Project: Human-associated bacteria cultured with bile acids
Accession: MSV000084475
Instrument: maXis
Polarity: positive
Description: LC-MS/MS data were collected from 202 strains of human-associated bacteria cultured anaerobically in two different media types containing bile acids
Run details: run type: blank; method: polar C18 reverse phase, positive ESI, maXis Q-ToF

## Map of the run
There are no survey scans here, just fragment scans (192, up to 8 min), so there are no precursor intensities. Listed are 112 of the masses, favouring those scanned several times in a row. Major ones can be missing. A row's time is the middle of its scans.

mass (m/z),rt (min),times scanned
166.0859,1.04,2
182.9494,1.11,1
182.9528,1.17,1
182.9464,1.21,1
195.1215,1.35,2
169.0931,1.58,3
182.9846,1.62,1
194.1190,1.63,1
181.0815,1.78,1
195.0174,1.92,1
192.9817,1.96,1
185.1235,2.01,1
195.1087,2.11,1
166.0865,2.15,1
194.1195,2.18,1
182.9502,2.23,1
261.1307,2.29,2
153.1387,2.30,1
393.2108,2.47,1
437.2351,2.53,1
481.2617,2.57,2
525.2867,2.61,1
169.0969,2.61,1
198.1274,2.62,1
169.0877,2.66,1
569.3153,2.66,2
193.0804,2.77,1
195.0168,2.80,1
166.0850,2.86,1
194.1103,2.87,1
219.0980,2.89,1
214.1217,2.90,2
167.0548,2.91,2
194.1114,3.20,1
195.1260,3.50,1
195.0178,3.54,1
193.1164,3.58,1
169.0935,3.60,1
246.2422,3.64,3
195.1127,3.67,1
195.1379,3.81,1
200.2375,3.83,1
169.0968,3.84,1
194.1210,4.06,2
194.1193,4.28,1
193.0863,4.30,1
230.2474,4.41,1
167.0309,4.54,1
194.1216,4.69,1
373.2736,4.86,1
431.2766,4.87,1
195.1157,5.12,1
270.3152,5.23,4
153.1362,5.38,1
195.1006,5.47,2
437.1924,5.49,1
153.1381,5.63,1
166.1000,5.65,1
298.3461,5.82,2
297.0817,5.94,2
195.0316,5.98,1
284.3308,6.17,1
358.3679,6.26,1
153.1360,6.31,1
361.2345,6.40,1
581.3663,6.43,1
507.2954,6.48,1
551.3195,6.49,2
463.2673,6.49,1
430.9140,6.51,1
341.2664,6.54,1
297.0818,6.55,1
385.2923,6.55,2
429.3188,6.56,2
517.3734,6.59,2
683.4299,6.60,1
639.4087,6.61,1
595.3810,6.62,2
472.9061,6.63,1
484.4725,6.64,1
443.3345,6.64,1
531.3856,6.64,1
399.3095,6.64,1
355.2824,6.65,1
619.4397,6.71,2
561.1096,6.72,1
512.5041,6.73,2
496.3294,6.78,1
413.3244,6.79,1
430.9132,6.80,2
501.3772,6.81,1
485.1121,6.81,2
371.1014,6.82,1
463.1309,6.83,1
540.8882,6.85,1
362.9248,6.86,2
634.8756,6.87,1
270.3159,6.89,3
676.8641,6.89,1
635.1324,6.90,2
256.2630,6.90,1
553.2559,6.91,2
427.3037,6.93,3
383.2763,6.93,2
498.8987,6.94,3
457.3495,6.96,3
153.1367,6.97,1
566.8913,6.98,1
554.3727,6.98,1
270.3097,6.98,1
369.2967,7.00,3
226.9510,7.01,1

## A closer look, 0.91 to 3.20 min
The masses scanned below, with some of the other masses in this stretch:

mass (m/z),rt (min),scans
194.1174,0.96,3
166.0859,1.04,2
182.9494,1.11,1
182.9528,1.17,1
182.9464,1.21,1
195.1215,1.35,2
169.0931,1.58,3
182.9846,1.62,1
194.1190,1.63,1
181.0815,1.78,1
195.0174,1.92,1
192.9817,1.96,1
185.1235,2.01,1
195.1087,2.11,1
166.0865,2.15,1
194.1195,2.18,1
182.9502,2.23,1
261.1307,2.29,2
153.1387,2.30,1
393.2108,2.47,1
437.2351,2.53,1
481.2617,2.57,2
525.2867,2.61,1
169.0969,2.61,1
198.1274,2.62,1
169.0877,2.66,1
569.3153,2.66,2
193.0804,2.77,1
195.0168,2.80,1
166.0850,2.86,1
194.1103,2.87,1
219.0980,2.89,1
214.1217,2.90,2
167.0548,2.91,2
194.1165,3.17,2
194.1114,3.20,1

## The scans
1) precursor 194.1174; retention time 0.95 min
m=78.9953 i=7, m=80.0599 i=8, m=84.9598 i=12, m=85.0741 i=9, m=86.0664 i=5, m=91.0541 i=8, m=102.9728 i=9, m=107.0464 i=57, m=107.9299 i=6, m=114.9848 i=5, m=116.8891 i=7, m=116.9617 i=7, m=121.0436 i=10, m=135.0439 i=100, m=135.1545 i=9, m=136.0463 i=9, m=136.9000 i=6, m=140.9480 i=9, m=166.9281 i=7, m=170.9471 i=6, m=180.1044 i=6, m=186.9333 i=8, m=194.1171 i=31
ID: Ion formula C11H16NO2+; adduct and structure open. This scan alone may not settle the call. Estimated probability 0.98.
Fragment ions: m/z 194.1171 C11H16NO2+ (precursor); m/z 135.0439 C8H7O2+ (loss of C3H9N); m/z 91.0541 C7H7+
Possible structures (probability): 0.13 (4-carboxyphenyl)methyl-trimethylazanium, C[N+](C)(C)Cc1ccc(C(=O)O)cc1 as [M]+; 0.03 2-phenyl-2-(trimethylazaniumyl)acetate, C[N+](C)(C)C(C(=O)[O-])c1ccccc1 as [M+H]+; 0.03 C[N+](C)(C)CC(=O)c1ccc(O)cc1 as [M]+ (in silico); 0.81 none of these

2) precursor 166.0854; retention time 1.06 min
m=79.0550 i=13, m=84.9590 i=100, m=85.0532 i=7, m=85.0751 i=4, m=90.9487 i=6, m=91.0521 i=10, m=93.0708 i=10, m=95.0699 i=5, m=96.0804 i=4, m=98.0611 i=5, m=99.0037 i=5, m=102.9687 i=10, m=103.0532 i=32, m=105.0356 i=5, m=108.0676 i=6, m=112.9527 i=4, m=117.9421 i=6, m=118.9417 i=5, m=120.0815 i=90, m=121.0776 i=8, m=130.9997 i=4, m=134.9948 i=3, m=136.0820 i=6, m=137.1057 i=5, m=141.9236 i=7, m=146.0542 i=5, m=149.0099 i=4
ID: Tentative composition C9H12NO2+. This scan alone may not settle the call.

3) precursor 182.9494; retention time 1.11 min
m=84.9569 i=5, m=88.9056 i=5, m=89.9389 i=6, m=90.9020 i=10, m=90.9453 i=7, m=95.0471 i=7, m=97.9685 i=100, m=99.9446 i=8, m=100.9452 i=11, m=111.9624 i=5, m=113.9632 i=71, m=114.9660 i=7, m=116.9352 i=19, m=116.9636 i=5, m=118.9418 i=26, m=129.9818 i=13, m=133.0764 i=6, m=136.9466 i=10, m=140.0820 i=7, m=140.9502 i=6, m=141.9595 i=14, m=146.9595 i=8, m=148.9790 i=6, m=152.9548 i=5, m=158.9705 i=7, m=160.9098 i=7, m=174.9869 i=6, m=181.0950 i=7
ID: Reads as inorganic or metal-containing ion. Estimated probability 0.65.

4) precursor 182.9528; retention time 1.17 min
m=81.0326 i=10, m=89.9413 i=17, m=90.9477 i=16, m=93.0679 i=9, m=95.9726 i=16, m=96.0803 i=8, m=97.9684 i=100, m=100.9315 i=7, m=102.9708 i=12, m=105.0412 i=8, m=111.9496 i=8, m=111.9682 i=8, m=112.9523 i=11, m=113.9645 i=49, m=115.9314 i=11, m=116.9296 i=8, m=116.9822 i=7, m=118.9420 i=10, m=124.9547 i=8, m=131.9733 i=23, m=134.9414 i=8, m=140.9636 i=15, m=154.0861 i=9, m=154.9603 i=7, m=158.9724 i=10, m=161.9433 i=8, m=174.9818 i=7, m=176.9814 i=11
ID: Reads as inorganic or metal-containing ion. Estimated probability 0.65.

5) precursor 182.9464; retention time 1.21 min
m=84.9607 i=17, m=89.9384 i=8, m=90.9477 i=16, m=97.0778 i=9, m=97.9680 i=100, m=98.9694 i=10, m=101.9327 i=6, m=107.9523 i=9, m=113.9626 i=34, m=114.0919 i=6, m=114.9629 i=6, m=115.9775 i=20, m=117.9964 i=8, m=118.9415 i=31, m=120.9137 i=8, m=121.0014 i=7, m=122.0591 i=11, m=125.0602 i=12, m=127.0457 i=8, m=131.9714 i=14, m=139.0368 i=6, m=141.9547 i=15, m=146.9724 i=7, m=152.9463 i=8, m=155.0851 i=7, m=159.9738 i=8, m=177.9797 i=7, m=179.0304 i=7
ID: Reads as inorganic or metal-containing ion. Estimated probability 0.65.

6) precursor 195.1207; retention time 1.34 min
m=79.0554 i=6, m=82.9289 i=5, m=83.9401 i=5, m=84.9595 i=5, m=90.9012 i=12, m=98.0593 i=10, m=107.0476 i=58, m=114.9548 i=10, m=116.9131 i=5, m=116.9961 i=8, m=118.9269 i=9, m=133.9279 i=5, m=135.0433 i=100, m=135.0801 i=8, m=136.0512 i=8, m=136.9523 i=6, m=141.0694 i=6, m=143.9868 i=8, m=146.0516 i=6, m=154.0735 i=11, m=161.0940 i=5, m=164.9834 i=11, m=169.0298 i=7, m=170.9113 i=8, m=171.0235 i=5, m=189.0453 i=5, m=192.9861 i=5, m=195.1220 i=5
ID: Ion formula C11H16NO2+; adduct and structure open. The selected precursor is its M+1 isotope peak. Estimated probability 0.93.

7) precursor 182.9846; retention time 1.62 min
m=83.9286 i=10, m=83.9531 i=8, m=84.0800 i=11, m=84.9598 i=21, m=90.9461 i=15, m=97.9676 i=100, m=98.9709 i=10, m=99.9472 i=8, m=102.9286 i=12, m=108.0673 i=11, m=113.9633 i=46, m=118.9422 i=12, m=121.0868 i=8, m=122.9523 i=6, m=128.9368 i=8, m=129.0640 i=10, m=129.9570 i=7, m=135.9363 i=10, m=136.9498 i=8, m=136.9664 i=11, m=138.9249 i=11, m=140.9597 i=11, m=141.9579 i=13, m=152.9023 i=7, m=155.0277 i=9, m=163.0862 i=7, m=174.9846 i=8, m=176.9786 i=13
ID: Reads as inorganic or metal-containing ion. Estimated probability 0.65.

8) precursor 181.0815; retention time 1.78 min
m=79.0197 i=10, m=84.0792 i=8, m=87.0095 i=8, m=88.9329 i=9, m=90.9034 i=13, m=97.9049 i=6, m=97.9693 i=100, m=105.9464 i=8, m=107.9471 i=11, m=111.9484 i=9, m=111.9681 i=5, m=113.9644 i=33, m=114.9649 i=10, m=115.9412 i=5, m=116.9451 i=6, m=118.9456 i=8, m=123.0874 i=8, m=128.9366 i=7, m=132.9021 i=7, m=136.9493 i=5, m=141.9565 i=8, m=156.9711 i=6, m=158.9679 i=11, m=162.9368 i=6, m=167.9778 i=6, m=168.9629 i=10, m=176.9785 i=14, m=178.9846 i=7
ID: Reads as inorganic or metal-containing ion. This scan alone may not settle the call. Estimated probability 0.76.

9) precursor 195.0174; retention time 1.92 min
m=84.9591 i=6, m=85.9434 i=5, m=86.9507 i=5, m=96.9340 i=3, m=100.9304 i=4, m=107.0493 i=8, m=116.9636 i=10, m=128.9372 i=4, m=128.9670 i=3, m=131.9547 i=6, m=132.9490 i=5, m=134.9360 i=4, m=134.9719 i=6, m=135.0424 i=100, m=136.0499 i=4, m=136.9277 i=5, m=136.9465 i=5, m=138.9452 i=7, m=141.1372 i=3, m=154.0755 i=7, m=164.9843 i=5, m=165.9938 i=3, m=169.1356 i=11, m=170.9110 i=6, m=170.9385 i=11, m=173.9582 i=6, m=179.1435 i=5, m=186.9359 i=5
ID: Reads as inorganic or metal-containing ion. Estimated probability 0.65.

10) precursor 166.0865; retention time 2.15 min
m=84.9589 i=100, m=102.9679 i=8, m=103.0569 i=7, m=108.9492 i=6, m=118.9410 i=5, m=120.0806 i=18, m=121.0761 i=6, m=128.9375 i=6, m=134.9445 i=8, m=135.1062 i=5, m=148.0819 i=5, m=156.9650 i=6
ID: Ion formula C9H12NO2+; adduct and structure open. This scan alone may not settle the call. Some main peaks are unassigned, so the spectrum may be mixed.

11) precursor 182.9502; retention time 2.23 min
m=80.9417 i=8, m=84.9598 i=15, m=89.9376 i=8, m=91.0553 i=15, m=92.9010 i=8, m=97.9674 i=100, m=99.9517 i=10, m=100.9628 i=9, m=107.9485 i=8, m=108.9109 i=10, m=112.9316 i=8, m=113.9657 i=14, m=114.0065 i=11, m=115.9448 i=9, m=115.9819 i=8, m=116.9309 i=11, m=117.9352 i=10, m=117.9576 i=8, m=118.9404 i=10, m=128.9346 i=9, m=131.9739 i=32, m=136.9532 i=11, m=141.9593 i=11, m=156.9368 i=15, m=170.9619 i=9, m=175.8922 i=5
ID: Reads as inorganic or metal-containing ion. Estimated probability 0.65.

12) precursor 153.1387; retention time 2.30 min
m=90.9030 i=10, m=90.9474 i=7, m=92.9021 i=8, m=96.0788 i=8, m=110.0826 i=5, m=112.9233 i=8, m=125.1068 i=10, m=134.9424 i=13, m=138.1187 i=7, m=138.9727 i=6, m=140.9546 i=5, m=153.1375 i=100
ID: Tentative composition C9H17N2+.

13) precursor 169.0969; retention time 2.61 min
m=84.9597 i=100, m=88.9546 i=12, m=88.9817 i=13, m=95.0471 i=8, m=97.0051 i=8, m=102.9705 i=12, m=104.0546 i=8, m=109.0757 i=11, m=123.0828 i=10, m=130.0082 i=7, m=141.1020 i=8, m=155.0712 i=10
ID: Tentative composition C8H13N2O2+. This scan alone may not settle the call. Some main peaks are unassigned, so the spectrum may be mixed.

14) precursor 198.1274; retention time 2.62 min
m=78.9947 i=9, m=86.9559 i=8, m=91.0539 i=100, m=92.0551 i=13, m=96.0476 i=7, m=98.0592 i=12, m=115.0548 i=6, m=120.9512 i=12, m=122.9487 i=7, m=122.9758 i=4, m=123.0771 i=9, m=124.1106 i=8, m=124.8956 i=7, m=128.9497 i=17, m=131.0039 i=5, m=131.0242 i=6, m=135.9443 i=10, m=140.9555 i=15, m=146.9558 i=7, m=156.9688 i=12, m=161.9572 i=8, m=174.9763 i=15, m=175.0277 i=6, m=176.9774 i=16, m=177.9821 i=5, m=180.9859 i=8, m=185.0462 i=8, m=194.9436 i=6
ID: Tentative composition C14H16N+. Some main peaks are unassigned, so the spectrum may be mixed.

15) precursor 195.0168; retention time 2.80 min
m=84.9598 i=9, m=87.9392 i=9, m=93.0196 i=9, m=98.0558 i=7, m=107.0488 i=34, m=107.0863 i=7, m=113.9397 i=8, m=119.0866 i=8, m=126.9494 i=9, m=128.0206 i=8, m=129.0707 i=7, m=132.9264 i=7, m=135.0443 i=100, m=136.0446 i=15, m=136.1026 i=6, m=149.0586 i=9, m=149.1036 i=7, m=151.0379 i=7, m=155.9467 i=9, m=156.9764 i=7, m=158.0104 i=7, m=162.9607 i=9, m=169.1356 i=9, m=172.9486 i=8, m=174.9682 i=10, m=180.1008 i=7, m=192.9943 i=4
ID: No annotation.

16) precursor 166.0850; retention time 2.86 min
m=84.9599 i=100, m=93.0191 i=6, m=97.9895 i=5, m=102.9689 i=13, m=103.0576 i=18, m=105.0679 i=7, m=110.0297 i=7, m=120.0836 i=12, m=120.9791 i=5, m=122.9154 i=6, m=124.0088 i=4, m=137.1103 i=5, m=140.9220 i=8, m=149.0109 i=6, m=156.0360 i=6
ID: Ion formula C9H12NO2+; adduct and structure open. Some main peaks are unassigned, so the spectrum may be mixed.

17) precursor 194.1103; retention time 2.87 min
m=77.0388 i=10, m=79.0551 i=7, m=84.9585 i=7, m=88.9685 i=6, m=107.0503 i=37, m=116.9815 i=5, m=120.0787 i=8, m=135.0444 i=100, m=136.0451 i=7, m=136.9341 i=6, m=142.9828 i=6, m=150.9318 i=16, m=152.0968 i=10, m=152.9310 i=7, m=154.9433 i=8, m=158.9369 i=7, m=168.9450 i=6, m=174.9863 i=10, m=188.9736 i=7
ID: Unassigned.

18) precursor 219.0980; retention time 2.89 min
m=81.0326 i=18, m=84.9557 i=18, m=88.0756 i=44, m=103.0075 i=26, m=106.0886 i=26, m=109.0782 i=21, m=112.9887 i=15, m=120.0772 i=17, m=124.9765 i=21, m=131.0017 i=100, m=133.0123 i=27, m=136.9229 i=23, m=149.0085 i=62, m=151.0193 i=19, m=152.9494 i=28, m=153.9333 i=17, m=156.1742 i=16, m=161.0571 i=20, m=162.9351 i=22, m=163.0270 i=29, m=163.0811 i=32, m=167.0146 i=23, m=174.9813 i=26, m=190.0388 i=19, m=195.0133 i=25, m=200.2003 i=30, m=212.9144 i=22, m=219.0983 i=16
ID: Low-mass fragments fit 88.0756 C4H10NO+.

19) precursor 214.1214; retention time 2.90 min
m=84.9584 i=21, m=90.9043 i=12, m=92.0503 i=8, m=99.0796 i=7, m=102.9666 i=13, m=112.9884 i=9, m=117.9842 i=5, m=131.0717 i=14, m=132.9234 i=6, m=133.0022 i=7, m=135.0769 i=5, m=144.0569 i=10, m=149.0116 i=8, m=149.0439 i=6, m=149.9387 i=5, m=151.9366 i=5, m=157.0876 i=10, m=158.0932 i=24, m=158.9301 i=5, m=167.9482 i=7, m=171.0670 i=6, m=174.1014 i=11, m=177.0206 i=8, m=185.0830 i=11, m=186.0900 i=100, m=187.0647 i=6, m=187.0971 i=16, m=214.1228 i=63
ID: Ion formula C14H16NO+; adduct and structure open. This scan alone may not settle the call.

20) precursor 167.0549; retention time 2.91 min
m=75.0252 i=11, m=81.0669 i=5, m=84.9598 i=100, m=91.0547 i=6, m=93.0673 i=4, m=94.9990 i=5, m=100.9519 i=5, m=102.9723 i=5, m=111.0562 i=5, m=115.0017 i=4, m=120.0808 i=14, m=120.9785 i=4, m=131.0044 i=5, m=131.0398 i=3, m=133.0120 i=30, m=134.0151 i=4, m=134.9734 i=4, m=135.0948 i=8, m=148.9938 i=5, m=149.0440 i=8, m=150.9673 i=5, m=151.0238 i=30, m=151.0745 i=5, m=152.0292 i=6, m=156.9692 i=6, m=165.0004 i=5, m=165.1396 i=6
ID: Low-mass fragments fit 91.0547 C7H7+.

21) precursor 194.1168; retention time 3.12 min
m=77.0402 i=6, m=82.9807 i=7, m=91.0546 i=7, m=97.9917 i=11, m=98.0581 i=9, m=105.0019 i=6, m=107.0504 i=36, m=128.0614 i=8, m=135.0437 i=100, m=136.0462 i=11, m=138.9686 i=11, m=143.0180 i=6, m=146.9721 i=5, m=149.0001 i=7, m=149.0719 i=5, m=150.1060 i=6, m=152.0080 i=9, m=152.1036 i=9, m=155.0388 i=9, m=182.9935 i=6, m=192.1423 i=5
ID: Tentative composition C11H16NO2+. Estimated probability 0.73.
Fragment ions: m/z 135.0437 C8H7O2+ (loss of C3H9N); m/z 91.0546 C7H7+

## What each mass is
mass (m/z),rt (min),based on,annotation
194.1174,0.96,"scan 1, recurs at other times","probably C11H16NO2+ (perhaps background, or a peak's tail)"
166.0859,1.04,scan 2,tentatively C9H12NO2+
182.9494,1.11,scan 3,probably an inorganic or metal-containing ion
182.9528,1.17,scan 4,probably an inorganic or metal-containing ion
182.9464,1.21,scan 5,probably an inorganic or metal-containing ion
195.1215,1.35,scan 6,perhaps an isotope peak of C11H16NO2+
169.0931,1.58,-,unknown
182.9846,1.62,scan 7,probably an inorganic or metal-containing ion
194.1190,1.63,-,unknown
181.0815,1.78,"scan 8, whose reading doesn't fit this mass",unknown
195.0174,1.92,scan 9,probably an inorganic or metal-containing ion
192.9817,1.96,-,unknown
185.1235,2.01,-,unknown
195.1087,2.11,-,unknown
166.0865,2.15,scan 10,probably C9H12NO2+ (the spectrum may be mixed)
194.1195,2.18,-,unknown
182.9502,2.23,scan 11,probably an inorganic or metal-containing ion
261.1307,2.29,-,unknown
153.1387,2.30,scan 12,tentatively C9H17N2+
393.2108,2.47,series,"probably a PEG-type polymer or detergent, in a series 44.026 Da apart in neutral mass"
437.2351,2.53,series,"probably a PEG-type polymer or detergent, in a series 44.026 Da apart in neutral mass"
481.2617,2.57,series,"probably a PEG-type polymer or detergent, in a series 44.026 Da apart in neutral mass"
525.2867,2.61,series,"probably a PEG-type polymer or detergent, in a series 44.026 Da apart in neutral mass"
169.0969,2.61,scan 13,tentatively C8H13N2O2+ (the spectrum may be mixed)
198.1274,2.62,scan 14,tentatively C14H16N+ (the spectrum may be mixed)
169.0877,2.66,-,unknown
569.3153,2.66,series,"probably a PEG-type polymer or detergent, in a series 44.026 Da apart in neutral mass"
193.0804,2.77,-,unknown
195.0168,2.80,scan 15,unknown
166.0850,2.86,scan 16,probably C9H12NO2+ (the spectrum may be mixed)
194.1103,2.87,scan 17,unknown
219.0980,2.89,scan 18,unknown
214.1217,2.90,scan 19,probably C14H16NO+
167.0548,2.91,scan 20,unknown
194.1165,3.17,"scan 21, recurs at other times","tentatively C11H16NO2+ (perhaps background, or a peak's tail)"
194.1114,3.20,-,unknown